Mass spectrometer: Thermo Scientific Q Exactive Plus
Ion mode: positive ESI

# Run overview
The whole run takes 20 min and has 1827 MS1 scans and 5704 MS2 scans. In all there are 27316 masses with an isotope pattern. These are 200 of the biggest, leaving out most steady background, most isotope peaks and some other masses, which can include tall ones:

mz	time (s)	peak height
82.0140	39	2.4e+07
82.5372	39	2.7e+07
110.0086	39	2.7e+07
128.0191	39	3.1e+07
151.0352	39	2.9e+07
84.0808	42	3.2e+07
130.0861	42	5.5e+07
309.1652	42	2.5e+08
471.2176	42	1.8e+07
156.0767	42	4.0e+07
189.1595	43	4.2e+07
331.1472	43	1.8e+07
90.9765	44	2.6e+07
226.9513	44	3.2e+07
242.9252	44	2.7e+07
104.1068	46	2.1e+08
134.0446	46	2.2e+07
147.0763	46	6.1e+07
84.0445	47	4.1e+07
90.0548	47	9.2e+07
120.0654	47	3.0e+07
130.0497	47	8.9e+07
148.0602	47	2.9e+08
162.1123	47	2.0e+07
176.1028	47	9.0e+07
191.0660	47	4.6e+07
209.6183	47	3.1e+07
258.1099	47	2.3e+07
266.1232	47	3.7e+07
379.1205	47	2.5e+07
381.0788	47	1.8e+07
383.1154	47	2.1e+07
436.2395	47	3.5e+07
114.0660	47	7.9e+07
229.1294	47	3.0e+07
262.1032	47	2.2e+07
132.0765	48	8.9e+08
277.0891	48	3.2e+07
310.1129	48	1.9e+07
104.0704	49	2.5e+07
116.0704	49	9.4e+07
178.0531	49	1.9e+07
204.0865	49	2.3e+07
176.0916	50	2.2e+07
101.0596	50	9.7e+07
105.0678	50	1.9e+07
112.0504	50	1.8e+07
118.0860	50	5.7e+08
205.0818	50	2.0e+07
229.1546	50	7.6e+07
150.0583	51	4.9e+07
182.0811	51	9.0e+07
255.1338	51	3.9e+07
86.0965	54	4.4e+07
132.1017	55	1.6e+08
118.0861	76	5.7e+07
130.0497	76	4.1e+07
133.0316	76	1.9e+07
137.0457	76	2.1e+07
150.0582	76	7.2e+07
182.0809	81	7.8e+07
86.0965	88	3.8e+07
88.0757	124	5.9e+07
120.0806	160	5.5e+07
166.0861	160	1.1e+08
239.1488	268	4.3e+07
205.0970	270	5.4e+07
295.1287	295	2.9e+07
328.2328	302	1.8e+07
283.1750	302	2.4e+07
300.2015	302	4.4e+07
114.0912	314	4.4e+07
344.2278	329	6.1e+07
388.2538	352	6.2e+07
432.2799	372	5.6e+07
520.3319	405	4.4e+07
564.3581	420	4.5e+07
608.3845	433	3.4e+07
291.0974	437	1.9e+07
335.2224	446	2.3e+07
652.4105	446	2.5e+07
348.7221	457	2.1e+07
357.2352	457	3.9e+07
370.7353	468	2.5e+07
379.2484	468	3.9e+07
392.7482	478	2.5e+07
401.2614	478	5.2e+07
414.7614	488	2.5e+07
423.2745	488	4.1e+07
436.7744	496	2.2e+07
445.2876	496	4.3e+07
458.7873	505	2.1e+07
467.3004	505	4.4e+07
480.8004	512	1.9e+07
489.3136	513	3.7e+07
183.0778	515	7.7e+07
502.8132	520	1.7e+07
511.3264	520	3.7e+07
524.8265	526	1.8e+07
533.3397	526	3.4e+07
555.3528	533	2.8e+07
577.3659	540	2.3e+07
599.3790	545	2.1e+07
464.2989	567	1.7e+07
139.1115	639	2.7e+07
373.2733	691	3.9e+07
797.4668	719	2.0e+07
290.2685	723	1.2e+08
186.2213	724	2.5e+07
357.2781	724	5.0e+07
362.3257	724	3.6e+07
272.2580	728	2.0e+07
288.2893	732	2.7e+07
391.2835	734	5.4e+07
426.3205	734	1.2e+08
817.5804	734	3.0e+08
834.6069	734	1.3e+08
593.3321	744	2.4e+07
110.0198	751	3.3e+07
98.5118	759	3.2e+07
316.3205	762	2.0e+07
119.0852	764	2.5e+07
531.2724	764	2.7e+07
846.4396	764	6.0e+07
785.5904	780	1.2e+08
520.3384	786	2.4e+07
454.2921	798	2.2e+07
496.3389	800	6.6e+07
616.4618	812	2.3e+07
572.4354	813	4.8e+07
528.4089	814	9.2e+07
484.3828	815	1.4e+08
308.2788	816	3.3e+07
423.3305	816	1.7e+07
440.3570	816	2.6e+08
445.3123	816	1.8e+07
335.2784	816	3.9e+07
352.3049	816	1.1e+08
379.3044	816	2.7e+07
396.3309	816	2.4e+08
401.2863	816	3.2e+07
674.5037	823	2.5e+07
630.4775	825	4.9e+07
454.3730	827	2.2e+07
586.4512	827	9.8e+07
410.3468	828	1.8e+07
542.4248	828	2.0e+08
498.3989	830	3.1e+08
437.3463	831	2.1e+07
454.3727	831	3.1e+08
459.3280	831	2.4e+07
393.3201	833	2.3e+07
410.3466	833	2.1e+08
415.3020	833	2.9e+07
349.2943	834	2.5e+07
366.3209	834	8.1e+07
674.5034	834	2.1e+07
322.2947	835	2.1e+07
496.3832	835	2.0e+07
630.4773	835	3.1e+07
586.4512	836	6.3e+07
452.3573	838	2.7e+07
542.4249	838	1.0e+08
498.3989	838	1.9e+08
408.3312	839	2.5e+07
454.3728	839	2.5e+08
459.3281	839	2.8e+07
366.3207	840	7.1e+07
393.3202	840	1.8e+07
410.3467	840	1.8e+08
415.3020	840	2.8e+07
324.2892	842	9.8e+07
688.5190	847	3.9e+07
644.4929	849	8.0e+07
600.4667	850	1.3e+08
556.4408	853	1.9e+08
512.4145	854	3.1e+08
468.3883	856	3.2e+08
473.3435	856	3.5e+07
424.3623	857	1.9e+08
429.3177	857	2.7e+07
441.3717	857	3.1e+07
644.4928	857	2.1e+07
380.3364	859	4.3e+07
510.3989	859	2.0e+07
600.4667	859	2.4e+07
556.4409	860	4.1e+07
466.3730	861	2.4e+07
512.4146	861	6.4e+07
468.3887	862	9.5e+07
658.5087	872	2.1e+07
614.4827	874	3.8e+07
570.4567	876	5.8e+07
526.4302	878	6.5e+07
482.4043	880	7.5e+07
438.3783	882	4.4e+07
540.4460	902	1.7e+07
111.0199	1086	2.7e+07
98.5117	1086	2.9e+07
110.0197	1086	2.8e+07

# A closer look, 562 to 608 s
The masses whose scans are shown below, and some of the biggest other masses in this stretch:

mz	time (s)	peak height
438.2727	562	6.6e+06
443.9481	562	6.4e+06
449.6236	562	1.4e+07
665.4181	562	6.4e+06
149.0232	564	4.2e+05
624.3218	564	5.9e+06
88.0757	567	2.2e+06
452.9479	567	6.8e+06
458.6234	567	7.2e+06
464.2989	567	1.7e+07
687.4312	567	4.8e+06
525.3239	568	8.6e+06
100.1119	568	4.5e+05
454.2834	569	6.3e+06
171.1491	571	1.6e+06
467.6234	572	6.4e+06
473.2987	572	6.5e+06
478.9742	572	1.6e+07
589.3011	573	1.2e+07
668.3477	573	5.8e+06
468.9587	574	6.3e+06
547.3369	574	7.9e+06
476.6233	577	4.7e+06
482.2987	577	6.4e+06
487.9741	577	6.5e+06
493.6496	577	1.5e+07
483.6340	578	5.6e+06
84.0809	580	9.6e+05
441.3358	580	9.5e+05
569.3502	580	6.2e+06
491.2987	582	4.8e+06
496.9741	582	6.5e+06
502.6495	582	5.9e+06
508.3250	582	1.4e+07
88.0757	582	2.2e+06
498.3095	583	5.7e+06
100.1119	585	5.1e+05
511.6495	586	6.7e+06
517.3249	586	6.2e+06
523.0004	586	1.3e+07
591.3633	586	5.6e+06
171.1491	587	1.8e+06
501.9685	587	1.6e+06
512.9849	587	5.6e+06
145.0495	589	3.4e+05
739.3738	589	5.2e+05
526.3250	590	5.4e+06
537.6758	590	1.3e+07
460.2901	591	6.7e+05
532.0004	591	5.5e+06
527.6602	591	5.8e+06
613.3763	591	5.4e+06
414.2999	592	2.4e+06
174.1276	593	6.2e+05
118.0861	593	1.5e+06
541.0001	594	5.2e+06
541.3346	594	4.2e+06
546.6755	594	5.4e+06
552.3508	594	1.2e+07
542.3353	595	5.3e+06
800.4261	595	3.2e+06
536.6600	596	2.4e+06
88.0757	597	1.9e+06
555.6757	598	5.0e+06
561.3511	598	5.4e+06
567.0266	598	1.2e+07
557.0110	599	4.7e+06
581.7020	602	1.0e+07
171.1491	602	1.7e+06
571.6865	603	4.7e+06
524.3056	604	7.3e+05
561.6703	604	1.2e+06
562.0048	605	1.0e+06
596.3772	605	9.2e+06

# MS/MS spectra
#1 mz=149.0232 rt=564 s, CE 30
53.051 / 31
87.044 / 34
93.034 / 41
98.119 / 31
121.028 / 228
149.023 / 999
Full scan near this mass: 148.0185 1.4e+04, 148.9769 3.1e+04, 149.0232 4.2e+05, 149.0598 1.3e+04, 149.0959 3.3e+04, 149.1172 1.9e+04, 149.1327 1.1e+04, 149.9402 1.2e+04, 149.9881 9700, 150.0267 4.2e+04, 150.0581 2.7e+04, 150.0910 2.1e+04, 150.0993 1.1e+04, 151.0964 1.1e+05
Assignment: Composition C8H5O3+; not identified further.
Fragment ions:
- 93.034 C6H5O+
- 121.028 C7H5O2+
- 149.023 precursor

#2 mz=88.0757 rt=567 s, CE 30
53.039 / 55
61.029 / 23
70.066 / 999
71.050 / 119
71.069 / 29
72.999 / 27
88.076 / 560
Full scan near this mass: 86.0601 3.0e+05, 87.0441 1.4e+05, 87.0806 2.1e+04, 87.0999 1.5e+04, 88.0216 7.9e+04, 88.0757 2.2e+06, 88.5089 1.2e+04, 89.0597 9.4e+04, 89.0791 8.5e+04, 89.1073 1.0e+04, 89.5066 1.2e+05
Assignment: C4H10NO+; most likely C4H9NO as [M+H]+. No structure assigned.
Candidates for C4H9NO [M+H]+, with the chance of each:
- 3-iminobutan-2-ol, CC(=N)C(C)O (0.13)
- 4-iminobutan-2-ol, CC(O)CC=N (0.08)
- 4-iminobutan-1-ol, N=CCCCO (0.05)
- none of these (0.74)
Fragment ions:
- 53.039 C4H5+
- 70.066 C4H8N+
- 71.050 C4H7O+
- 88.076 precursor

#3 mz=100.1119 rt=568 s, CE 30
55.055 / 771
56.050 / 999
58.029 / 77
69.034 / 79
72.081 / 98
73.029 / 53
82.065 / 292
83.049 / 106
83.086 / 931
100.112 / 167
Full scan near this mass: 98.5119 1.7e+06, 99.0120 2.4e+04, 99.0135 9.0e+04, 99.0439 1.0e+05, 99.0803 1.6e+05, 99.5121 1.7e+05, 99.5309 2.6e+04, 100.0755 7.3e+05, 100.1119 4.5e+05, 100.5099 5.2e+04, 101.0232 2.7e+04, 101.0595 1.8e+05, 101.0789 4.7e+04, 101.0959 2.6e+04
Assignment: Composition C6H14N+; not identified further. Class: Organonitrogen compounds. May be an in-source fragment.
Fragment ions:
- 55.055 C4H7+
- 56.050 C3H6N+
- 72.081 C4H10N+
- 83.086 C6H11+
- 100.112 precursor

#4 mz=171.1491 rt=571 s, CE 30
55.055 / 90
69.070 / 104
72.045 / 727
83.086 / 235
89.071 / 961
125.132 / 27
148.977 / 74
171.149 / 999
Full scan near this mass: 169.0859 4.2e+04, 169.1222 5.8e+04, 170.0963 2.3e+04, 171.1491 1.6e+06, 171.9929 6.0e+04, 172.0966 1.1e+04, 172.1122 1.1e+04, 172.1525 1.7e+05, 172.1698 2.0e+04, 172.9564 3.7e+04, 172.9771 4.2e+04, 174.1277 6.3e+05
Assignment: C9H19N2O+; most likely C9H18N2O as [M+H]+. No structure assigned.
Candidates for C9H18N2O [M+H]+, with the chance of each:
- 3-Cyclohexyl-1,1-dimethylurea, CN(C)C(=O)NC1CCCCC1 (0.28)
- none of these (0.72)
Fragment ions:
- 55.055 C4H7+
- 69.070 C5H9+
- 72.045 C3H6NO+
- 83.086 C6H11+
- 89.071 C3H9N2O+
- 171.149 precursor

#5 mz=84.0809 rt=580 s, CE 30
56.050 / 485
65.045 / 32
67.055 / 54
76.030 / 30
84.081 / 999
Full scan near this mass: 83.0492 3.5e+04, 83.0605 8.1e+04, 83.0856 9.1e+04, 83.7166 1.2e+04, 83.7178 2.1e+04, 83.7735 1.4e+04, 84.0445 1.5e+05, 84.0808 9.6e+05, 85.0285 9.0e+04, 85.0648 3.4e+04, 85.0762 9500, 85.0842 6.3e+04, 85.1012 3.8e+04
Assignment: Composition C5H10N+; not identified further.
Candidates for C5H9N [M+H]+, with the chance of each:
- Pentanenitrile, CCCCC#N (0.33)
- 2-ethylidenecyclopropan-1-amine, CC=C1CC1N (0.07)
- 1,2,3,6-Tetrahydropyridine, C1=CCNCC1 (0.04)
- 2-Methylbutyronitrile, CCC(C)C#N (0.03)
- none of these (0.53)
Fragment ions:
- 56.050 C3H6N+
- 67.055 C5H7+
- 84.081 precursor

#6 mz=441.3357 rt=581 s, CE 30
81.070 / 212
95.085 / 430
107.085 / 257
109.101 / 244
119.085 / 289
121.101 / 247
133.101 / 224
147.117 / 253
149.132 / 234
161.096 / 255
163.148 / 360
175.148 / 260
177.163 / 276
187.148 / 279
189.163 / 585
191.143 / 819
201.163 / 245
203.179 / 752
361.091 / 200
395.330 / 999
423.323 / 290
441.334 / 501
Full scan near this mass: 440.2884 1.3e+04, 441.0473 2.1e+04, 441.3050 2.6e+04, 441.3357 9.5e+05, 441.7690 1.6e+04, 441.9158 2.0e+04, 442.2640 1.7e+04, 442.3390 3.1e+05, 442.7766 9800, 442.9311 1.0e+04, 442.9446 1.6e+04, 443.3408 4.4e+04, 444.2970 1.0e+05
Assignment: Composition C29H45O3+; not identified further.
Fragment ions:
- 81.070 C6H9+
- 95.085 C7H11+
- 107.085 C8H11+
- 109.101 C8H13+
- 119.085 C9H11+
- 121.101 C9H13+
- 147.117 C11H15+
- 149.132 C11H17+
- 161.096 C11H13O+
- 163.148 C12H19+
- 175.148 C13H19+
- 177.163 C13H21+
- 187.148 C14H19+
- 189.163 C14H21+
- 191.143 C13H19O+
- 201.163 C15H21+
- 203.179 C15H23+
- 395.330 C28H43O+
- 441.334 precursor

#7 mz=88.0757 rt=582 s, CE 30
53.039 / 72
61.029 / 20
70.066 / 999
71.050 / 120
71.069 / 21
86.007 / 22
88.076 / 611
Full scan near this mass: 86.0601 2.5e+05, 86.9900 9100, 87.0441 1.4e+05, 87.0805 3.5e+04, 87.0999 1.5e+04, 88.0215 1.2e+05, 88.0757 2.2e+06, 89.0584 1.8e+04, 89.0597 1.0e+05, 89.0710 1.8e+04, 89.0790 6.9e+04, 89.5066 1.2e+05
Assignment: C4H10NO+; most likely C4H9NO as [M+H]+. No structure assigned.
Candidates for C4H9NO [M+H]+, with the chance of each:
- 3-iminobutan-2-ol, CC(=N)C(C)O (0.13)
- 4-iminobutan-2-ol, CC(O)CC=N (0.08)
- 4-iminobutan-1-ol, N=CCCCO (0.05)
- none of these (0.74)
Fragment ions:
- 53.039 C4H5+
- 70.066 C4H8N+
- 71.050 C4H7O+
- 88.076 precursor

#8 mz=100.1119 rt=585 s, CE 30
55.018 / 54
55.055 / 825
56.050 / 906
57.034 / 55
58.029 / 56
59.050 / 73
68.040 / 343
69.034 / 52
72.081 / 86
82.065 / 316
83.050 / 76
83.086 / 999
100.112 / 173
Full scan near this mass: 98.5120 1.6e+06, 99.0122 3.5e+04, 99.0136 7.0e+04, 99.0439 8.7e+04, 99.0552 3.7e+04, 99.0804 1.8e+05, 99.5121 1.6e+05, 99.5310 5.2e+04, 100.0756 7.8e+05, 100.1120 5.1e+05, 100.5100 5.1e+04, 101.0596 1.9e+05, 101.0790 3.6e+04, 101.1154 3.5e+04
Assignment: Composition C6H14N+; not identified further. May be an in-source fragment.
Fragment ions:
- 55.055 C4H7+
- 56.050 C3H6N+
- 72.081 C4H10N+
- 83.086 C6H11+
- 100.112 precursor

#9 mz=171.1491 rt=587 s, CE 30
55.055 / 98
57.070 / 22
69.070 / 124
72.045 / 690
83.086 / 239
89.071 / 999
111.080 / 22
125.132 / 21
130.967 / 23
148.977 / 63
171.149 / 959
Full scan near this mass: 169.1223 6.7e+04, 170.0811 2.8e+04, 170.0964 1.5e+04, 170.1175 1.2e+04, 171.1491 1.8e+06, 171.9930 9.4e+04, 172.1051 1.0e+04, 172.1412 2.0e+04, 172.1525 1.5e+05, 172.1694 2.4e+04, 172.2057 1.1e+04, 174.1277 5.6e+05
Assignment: C9H19N2O+; most likely C9H18N2O as [M+H]+. No structure assigned.
Candidates for C9H18N2O [M+H]+, with the chance of each:
- 3-Cyclohexyl-1,1-dimethylurea, CN(C)C(=O)NC1CCCCC1 (0.28)
- none of these (0.72)
Fragment ions:
- 55.055 C4H7+
- 69.070 C5H9+
- 72.045 C3H6NO+
- 83.086 C6H11+
- 89.071 C3H9N2O+
- 171.149 precursor

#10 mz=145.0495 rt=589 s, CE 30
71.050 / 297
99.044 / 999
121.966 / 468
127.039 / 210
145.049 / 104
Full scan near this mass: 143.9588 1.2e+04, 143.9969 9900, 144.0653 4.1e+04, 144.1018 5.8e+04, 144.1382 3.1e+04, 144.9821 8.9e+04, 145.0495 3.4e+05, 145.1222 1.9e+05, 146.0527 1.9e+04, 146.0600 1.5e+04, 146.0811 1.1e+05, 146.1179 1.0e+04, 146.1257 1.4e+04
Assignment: Composition C6H9O4+; not identified further.
Fragment ions:
- 71.050 C4H7O+
- 99.044 C5H7O2+
- 127.039 C6H7O3+
- 145.049 precursor

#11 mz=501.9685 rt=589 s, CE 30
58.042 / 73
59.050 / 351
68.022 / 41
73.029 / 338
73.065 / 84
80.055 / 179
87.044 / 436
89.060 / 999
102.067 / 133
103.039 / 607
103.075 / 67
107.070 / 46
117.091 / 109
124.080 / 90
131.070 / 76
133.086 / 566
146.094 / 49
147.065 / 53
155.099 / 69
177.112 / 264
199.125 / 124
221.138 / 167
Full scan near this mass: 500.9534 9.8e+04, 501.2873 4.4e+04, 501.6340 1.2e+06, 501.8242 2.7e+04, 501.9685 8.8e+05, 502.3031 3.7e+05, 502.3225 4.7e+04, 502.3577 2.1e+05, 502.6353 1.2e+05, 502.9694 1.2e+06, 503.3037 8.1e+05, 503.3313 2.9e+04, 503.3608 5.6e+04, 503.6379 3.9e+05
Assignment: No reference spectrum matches. Formula: undetermined. Fragments with one fitting formula: 147.065 C6H11O4+, 131.070 C6H11O3+, 117.091 C6H13O2+, 103.075 C5H11O2+, 103.039 C4H7O3+, 89.060 C4H9O2+, 87.044 C4H7O2+, 73.065 C4H9O+, 73.029 C3H5O2+, 59.050 C3H7O+. Possible markers: 89.060 (polyethylene glycol unit). The spectrum may be mixed.

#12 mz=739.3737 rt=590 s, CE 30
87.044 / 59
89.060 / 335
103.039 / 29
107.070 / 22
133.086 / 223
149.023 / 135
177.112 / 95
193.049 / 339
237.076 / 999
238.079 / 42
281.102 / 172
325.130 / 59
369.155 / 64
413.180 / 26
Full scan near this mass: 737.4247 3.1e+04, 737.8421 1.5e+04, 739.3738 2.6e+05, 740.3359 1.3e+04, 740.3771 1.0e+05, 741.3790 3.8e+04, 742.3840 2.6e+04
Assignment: Ion formula probably C34H59O17+.
Fragment ions:
- 87.044 C4H7O2+
- 89.060 C4H9O2+
- 149.023 C8H5O3+
- 177.112 C8H17O4+
- 193.049 C10H9O4+
- 237.076 C12H13O5+
- 281.102 C14H17O6+
- 369.155 C18H25O8+

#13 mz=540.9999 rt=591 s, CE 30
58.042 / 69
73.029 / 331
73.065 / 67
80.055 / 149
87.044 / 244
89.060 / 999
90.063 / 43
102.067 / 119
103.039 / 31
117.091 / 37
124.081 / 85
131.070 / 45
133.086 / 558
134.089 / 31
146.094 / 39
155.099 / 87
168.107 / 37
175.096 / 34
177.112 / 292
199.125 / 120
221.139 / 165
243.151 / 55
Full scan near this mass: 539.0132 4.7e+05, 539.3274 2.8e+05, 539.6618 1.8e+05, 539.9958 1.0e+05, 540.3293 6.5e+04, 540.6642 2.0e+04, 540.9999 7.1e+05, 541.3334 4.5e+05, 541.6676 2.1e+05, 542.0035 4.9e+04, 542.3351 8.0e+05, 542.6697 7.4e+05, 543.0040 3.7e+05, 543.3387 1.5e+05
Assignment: Likely multiply charged ion. Another ion of the same compound would help confirm this. The spectrum may be mixed.

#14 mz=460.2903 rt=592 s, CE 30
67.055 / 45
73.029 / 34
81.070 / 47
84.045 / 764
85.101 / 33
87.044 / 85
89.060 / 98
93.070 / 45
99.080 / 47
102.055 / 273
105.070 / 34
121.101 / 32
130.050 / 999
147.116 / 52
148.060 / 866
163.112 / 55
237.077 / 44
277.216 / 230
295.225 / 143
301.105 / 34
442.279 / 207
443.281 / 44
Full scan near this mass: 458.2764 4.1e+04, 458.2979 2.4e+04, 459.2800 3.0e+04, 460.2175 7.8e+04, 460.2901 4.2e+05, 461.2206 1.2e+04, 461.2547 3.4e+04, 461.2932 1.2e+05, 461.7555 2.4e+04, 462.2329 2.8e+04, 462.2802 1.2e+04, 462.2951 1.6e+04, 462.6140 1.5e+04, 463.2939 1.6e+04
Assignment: C23H42NO8+; most likely C23H41NO8 as [M+H]+. No structure assigned.
Fragment ions:
- 67.055 C5H7+
- 81.070 C6H9+
- 84.045 C4H6NO+
- 87.044 C4H7O2+
- 89.060 C4H9O2+
- 93.070 C7H9+
- 99.080 C6H11O+
- 102.055 C4H8NO2+
- 130.050 C5H8NO3+
- 147.116 C11H15+
- 148.060 C5H10NO4+
- 163.112 C11H15O+
- 237.077 C12H13O5+
- 277.216 C18H29O2+
- 442.279 C23H40NO7+

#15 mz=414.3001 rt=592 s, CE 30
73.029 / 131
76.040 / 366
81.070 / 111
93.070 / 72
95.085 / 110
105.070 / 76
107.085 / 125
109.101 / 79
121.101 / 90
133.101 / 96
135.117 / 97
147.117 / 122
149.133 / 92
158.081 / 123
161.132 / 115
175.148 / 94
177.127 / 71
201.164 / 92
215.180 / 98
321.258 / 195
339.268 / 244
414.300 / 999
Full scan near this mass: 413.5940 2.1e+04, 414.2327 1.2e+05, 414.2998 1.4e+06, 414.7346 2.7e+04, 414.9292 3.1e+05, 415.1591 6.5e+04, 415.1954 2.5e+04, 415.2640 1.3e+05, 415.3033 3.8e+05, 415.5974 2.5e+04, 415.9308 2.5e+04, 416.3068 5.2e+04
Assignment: Level 2: Glycoursodeoxycholic acid | C26H43NO5 | [M+H-2H2O]+ | CC(CCC(=O)NCC(=O)O)C1CCC2C3C(O)CC4CC(O)CCC4(C)C3CCC12C.
Fragment ions:
- 76.040 C2H6NO2+
- 81.070 C6H9+
- 93.070 C7H9+
- 95.085 C7H11+
- 105.070 C8H9+
- 107.085 C8H11+
- 109.101 C8H13+
- 121.101 C9H13+
- 135.117 C10H15+
- 147.117 C11H15+
- 149.133 C11H17+
- 158.081 C7H12NO3+ (piece *C(C)CCC(=O)NCC(=O)O)
- 161.132 C12H17+
- 175.148 C13H19+
- 177.127 C12H17O+
- 201.164 C15H21+
- 215.180 C16H23+
- 321.258 C24H33+
- 339.268 C24H35O+
- 414.300 precursor

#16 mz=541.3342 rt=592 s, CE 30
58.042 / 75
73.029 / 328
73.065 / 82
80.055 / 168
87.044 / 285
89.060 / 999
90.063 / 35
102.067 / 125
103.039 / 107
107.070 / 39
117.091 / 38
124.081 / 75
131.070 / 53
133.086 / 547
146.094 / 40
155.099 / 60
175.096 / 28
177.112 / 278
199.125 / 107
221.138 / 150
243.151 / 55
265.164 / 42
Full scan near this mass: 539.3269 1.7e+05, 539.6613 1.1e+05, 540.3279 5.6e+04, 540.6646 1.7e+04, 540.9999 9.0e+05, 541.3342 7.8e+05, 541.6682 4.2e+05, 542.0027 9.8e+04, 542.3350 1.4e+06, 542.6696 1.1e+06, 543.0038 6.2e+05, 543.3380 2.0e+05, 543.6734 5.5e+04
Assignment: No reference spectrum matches. Formula: undetermined. Fragments with one fitting formula: 131.070 C6H11O3+, 103.039 C4H7O3+, 89.060 C4H9O2+, 87.044 C4H7O2+, 73.065 C4H9O+, 73.029 C3H5O2+. Possible markers: 89.060 (polyethylene glycol unit). The spectrum may be mixed.

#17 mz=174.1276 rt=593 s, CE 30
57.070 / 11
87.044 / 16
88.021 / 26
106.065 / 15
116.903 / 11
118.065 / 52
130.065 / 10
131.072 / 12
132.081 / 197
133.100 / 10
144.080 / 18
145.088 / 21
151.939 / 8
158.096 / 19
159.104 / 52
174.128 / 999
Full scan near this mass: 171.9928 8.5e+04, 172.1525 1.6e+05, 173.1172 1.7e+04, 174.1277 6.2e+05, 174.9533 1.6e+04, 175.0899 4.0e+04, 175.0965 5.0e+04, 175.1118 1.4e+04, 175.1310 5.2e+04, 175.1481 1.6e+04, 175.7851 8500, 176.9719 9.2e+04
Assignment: Tentatively 2,2,4-Trimethyl-1,2-dihydroquinoline, CC1=CC(C)(C)Nc2ccccc21 (C12H15N, [M+H]+). Class: Quinolines and derivatives.
Candidates for C12H15N [M+H]+, with the chance of each:
- 2,2,4-Trimethyl-1,2-dihydroquinoline, CC1=CC(C)(C)Nc2ccccc21 (0.64)
- none of these (0.36)
Fragment ions:
- 57.070 C4H9+
- 106.065 C7H8N+
- 118.065 C8H8N+
- 130.065 C9H8N+
- 132.081 C9H10N+
- 144.080 C10H10N+
- 145.088 C10H11N+•
- 158.096 C11H12N+
- 159.104 C11H13N+•
- 174.128 precursor

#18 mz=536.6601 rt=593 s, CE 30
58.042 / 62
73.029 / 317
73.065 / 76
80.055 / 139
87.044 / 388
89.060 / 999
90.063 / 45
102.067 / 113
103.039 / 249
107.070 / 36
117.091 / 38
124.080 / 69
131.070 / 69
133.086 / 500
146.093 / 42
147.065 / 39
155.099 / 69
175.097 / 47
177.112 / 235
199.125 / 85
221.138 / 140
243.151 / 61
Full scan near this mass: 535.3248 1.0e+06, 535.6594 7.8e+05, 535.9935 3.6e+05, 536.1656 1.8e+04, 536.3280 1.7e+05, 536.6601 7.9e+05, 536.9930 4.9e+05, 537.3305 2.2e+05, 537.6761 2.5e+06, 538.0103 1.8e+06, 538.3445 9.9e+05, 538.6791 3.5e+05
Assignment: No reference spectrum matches. Formula: undetermined. Fragments with one fitting formula: 131.070 C6H11O3+, 103.039 C4H7O3+, 89.060 C4H9O2+, 87.044 C4H7O2+, 73.065 C4H9O+, 73.029 C3H5O2+. Possible markers: 89.060 (polyethylene glycol unit). The spectrum may be mixed.

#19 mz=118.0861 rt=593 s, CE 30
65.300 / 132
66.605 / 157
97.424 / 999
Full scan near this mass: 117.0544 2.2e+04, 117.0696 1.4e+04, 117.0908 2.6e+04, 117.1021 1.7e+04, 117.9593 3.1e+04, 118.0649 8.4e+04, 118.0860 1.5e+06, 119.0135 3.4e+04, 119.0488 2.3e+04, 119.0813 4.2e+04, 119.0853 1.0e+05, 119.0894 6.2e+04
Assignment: Ion formula probably C5H12NO2+. A better scan would help confirm this. Some main peaks are unassigned, so the spectrum may be mixed.

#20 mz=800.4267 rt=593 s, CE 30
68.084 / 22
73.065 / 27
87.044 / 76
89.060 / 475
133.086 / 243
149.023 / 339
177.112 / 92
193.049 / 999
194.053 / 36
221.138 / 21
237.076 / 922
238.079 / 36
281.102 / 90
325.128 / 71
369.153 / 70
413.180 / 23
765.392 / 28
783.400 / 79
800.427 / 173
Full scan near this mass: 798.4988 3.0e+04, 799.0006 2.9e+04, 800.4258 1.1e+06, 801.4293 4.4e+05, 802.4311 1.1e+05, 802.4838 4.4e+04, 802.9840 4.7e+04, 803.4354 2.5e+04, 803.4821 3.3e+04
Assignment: Ion formula probably C36H66NO18+.
Fragment ions:
- 87.044 C4H7O2+
- 89.060 C4H9O2+
- 149.023 C8H5O3+
- 177.112 C8H17O4+
- 193.049 C10H9O4+
- 237.076 C12H13O5+
- 281.102 C14H17O6+
- 325.128 C16H21O7+
- 369.153 C18H25O8+
- 783.400 C36H63O18+
- 800.427 precursor

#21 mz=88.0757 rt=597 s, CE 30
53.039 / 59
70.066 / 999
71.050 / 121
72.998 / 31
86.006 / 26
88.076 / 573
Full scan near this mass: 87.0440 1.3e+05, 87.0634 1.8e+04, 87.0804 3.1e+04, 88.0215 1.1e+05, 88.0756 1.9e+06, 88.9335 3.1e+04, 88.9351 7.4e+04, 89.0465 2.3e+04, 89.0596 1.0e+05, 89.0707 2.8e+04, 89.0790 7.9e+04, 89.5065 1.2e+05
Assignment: C4H10NO+; most likely C4H9NO as [M+H]+. No structure assigned.
Candidates for C4H9NO [M+H]+, with the chance of each:
- 3-iminobutan-2-ol, CC(=N)C(C)O (0.13)
- 4-iminobutan-2-ol, CC(O)CC=N (0.08)
- 4-iminobutan-1-ol, N=CCCCO (0.05)
- none of these (0.74)
Fragment ions:
- 53.039 C4H5+
- 70.066 C4H8N+
- 71.050 C4H7O+
- 88.076 precursor

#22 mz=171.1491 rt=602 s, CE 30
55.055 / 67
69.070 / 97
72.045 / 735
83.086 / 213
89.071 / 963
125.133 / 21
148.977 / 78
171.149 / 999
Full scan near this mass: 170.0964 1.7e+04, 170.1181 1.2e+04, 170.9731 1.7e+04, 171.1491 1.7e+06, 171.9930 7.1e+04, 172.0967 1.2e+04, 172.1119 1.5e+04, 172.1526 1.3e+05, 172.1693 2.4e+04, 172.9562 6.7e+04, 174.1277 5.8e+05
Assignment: C9H19N2O+; most likely C9H18N2O as [M+H]+. No structure assigned.
Candidates for C9H18N2O [M+H]+, with the chance of each:
- 3-Cyclohexyl-1,1-dimethylurea, CN(C)C(=O)NC1CCCCC1 (0.28)
- none of these (0.72)
Fragment ions:
- 55.055 C4H7+
- 69.070 C5H9+
- 72.045 C3H6NO+
- 83.086 C6H11+
- 89.071 C3H9N2O+
- 171.149 precursor

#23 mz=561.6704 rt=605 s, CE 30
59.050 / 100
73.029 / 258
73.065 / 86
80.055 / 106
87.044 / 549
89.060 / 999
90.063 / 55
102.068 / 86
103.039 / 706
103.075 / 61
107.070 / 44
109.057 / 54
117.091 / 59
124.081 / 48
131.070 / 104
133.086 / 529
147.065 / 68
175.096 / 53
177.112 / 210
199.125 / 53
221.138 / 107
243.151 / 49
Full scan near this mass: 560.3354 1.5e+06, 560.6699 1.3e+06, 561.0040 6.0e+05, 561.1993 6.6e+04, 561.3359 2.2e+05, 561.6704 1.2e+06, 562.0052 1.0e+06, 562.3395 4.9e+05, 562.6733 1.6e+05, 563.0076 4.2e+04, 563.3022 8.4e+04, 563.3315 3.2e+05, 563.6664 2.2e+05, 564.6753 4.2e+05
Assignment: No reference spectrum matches. Formula: undetermined. Fragments with one fitting formula: 147.065 C6H11O4+, 131.070 C6H11O3+, 117.091 C6H13O2+, 103.075 C5H11O2+, 103.039 C4H7O3+, 89.060 C4H9O2+, 87.044 C4H7O2+, 73.065 C4H9O+, 73.029 C3H5O2+, 59.050 C3H7O+. Possible markers: 89.060 (polyethylene glycol unit). The spectrum may be mixed.

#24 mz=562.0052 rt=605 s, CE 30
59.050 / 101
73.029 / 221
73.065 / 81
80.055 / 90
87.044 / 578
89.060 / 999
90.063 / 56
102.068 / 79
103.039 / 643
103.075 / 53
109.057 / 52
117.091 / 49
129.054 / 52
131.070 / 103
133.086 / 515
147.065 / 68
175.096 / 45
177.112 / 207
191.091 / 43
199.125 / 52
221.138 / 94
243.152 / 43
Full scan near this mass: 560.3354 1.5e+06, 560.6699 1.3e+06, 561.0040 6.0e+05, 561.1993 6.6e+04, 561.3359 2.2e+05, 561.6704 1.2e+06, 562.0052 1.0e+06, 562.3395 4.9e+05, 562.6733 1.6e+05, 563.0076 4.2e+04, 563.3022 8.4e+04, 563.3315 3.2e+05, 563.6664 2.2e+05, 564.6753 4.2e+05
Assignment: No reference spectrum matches. Formula: undetermined. Fragments with one fitting formula: 147.065 C6H11O4+, 131.070 C6H11O3+, 129.054 C6H9O3+, 103.075 C5H11O2+, 103.039 C4H7O3+, 89.060 C4H9O2+, 87.044 C4H7O2+, 73.065 C4H9O+, 73.029 C3H5O2+, 59.050 C3H7O+. Possible markers: 89.060 (polyethylene glycol unit). The spectrum may be mixed.

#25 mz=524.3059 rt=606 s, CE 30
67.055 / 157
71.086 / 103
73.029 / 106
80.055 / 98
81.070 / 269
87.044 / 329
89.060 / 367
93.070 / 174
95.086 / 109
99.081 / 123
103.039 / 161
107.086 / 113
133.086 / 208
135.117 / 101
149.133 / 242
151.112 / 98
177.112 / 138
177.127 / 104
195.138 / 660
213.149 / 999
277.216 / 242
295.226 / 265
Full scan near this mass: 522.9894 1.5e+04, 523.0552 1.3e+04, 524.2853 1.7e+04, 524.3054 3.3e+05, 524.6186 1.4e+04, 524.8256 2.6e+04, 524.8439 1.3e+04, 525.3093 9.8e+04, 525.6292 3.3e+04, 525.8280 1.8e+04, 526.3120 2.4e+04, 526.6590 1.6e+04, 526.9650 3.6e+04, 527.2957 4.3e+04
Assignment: C24H46NO11+; most likely C24H42O11 as [M+NH4]+. No structure assigned.
Fragment ions:
- 67.055 C5H7+
- 71.086 C5H11+
- 73.029 C3H5O2+
- 81.070 C6H9+
- 87.044 C4H7O2+
- 89.060 C4H9O2+
- 93.070 C7H9+
- 95.086 C7H11+
- 99.081 C6H11O+
- 103.039 C4H7O3+
- 107.086 C8H11+
- 135.117 C10H15+
- 149.133 C11H17+
- 151.112 C10H15O+
- 177.112 C8H17O4+
- 177.127 C12H17O+
- 195.138 C12H19O2+
- 213.149 C12H21O3+
- 277.216 C18H29O2+
- 295.226 C18H31O3+

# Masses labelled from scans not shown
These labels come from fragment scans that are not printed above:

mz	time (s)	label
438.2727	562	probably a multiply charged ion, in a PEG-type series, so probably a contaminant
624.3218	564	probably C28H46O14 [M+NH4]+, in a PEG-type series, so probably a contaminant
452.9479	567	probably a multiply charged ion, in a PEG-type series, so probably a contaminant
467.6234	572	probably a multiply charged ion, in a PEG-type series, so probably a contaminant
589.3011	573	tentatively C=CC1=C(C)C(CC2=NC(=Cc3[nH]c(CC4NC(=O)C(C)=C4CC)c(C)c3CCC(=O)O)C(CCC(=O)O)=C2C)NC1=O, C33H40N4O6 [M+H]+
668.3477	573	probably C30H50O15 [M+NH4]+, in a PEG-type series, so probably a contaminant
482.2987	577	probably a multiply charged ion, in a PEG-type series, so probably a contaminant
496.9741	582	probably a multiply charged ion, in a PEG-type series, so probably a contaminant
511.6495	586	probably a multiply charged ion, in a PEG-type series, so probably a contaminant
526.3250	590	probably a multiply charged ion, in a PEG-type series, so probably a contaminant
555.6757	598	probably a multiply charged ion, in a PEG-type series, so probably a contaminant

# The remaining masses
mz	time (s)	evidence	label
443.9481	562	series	probably a PEG-type polymer or detergent, one of a series 44.026 Da apart in neutral mass
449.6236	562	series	probably a PEG-type polymer or detergent, one of a series 44.026 Da apart in neutral mass
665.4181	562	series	probably a PEG-type polymer or detergent, one of a series 44.026 Da apart in neutral mass
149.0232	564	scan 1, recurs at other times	C8H5O3+ (perhaps background, or a peak's tail)
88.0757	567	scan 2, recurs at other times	probably C4H9NO [M+H]+ (perhaps background, or a peak's tail)
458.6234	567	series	probably a PEG-type polymer or detergent, one of a series 44.026 Da apart in neutral mass
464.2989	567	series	probably a PEG-type polymer or detergent, one of a series 44.026 Da apart in neutral mass
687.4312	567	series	probably a PEG-type polymer or detergent, one of a series 44.026 Da apart in neutral mass
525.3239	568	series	probably a PEG-type polymer or detergent, one of a series 44.026 Da apart in neutral mass
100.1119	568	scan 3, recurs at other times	C6H14N+ (perhaps background, or a peak's tail)
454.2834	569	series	probably a PEG-type polymer or detergent, one of a series 44.026 Da apart in neutral mass
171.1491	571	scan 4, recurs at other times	probably C9H18N2O [M+H]+ (perhaps background, or a peak's tail)
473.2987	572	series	probably a PEG-type polymer or detergent, one of a series 44.026 Da apart in neutral mass
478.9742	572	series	probably a PEG-type polymer or detergent, one of a series 44.026 Da apart in neutral mass
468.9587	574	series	probably a PEG-type polymer or detergent, one of a series 44.026 Da apart in neutral mass
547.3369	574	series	probably a PEG-type polymer or detergent, one of a series 44.026 Da apart in neutral mass
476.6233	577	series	probably a PEG-type polymer or detergent, one of a series 44.026 Da apart in neutral mass
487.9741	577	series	probably a PEG-type polymer or detergent, one of a series 44.026 Da apart in neutral mass
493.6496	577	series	probably a PEG-type polymer or detergent, one of a series 44.026 Da apart in neutral mass
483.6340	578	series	probably a PEG-type polymer or detergent, one of a series 44.026 Da apart in neutral mass
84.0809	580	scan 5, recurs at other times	C5H10N+ (perhaps background, or a peak's tail)
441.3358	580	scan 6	C29H45O3+
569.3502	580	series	probably a PEG-type polymer or detergent, one of a series 44.026 Da apart in neutral mass
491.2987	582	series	probably a PEG-type polymer or detergent, one of a series 44.026 Da apart in neutral mass
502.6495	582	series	probably a PEG-type polymer or detergent, one of a series 44.026 Da apart in neutral mass
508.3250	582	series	probably a PEG-type polymer or detergent, one of a series 44.026 Da apart in neutral mass
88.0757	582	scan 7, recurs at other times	probably C4H9NO [M+H]+ (perhaps background, or a peak's tail)
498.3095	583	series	probably a PEG-type polymer or detergent, one of a series 44.026 Da apart in neutral mass
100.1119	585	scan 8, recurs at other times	C6H14N+ (perhaps background, or a peak's tail)
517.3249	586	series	probably a PEG-type polymer or detergent, one of a series 44.026 Da apart in neutral mass
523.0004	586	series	probably a PEG-type polymer or detergent, one of a series 44.026 Da apart in neutral mass
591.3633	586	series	probably a PEG-type polymer or detergent, one of a series 44.026 Da apart in neutral mass
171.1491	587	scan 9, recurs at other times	probably C9H18N2O [M+H]+ (perhaps background, or a peak's tail)
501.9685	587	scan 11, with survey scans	probably an isotope peak of 501.6340
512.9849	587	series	probably a PEG-type polymer or detergent, one of a series 44.026 Da apart in neutral mass
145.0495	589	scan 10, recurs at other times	C6H9O4+ (perhaps background, or a peak's tail)
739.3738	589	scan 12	tentatively C34H59O17+
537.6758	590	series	probably a PEG-type polymer or detergent, one of a series 44.026 Da apart in neutral mass
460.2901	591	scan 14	probably C23H41NO8 [M+H]+
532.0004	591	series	probably a PEG-type polymer or detergent, one of a series 44.026 Da apart in neutral mass
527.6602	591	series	probably a PEG-type polymer or detergent, one of a series 44.026 Da apart in neutral mass
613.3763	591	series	probably a PEG-type polymer or detergent, one of a series 44.026 Da apart in neutral mass
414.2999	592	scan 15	putatively Glycoursodeoxycholic acid, C26H43NO5 [M+H-2H2O]+
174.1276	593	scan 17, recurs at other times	tentatively 2,2,4-Trimethyl-1,2-dihydroquinoline, C12H15N [M+H]+, usually a lab contaminant (perhaps background, or a peak's tail)
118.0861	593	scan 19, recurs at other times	tentatively C5H12NO2+ (the spectrum may be mixed) (perhaps background, or a peak's tail)
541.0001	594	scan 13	probably a multiply charged ion, in a PEG-type series, so probably a contaminant
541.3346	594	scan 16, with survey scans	probably an isotope peak of 541.0001
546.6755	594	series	probably a PEG-type polymer or detergent, one of a series 44.026 Da apart in neutral mass
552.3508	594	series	probably a PEG-type polymer or detergent, one of a series 44.026 Da apart in neutral mass
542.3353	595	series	probably a PEG-type polymer or detergent, one of a series 44.026 Da apart in neutral mass
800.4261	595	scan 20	tentatively C36H66NO18+, in a PEG-type series, so probably a contaminant
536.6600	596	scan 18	no label
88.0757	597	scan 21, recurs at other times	probably C4H9NO [M+H]+ (perhaps background, or a peak's tail)
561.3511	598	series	probably a PEG-type polymer or detergent, one of a series 44.026 Da apart in neutral mass
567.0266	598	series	probably a PEG-type polymer or detergent, one of a series 44.026 Da apart in neutral mass
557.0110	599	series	probably a PEG-type polymer or detergent, one of a series 44.026 Da apart in neutral mass
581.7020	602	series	probably a PEG-type polymer or detergent, one of a series 44.026 Da apart in neutral mass
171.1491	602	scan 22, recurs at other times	probably C9H18N2O [M+H]+ (perhaps background, or a peak's tail)
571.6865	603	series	probably a PEG-type polymer or detergent, one of a series 44.026 Da apart in neutral mass
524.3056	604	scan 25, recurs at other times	probably C24H42O11 [M+NH4]+ (perhaps background, or a peak's tail)
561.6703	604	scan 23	no label
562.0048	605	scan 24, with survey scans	probably an isotope peak of 561.6703
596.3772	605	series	probably a PEG-type polymer or detergent, one of a series 44.026 Da apart in neutral mass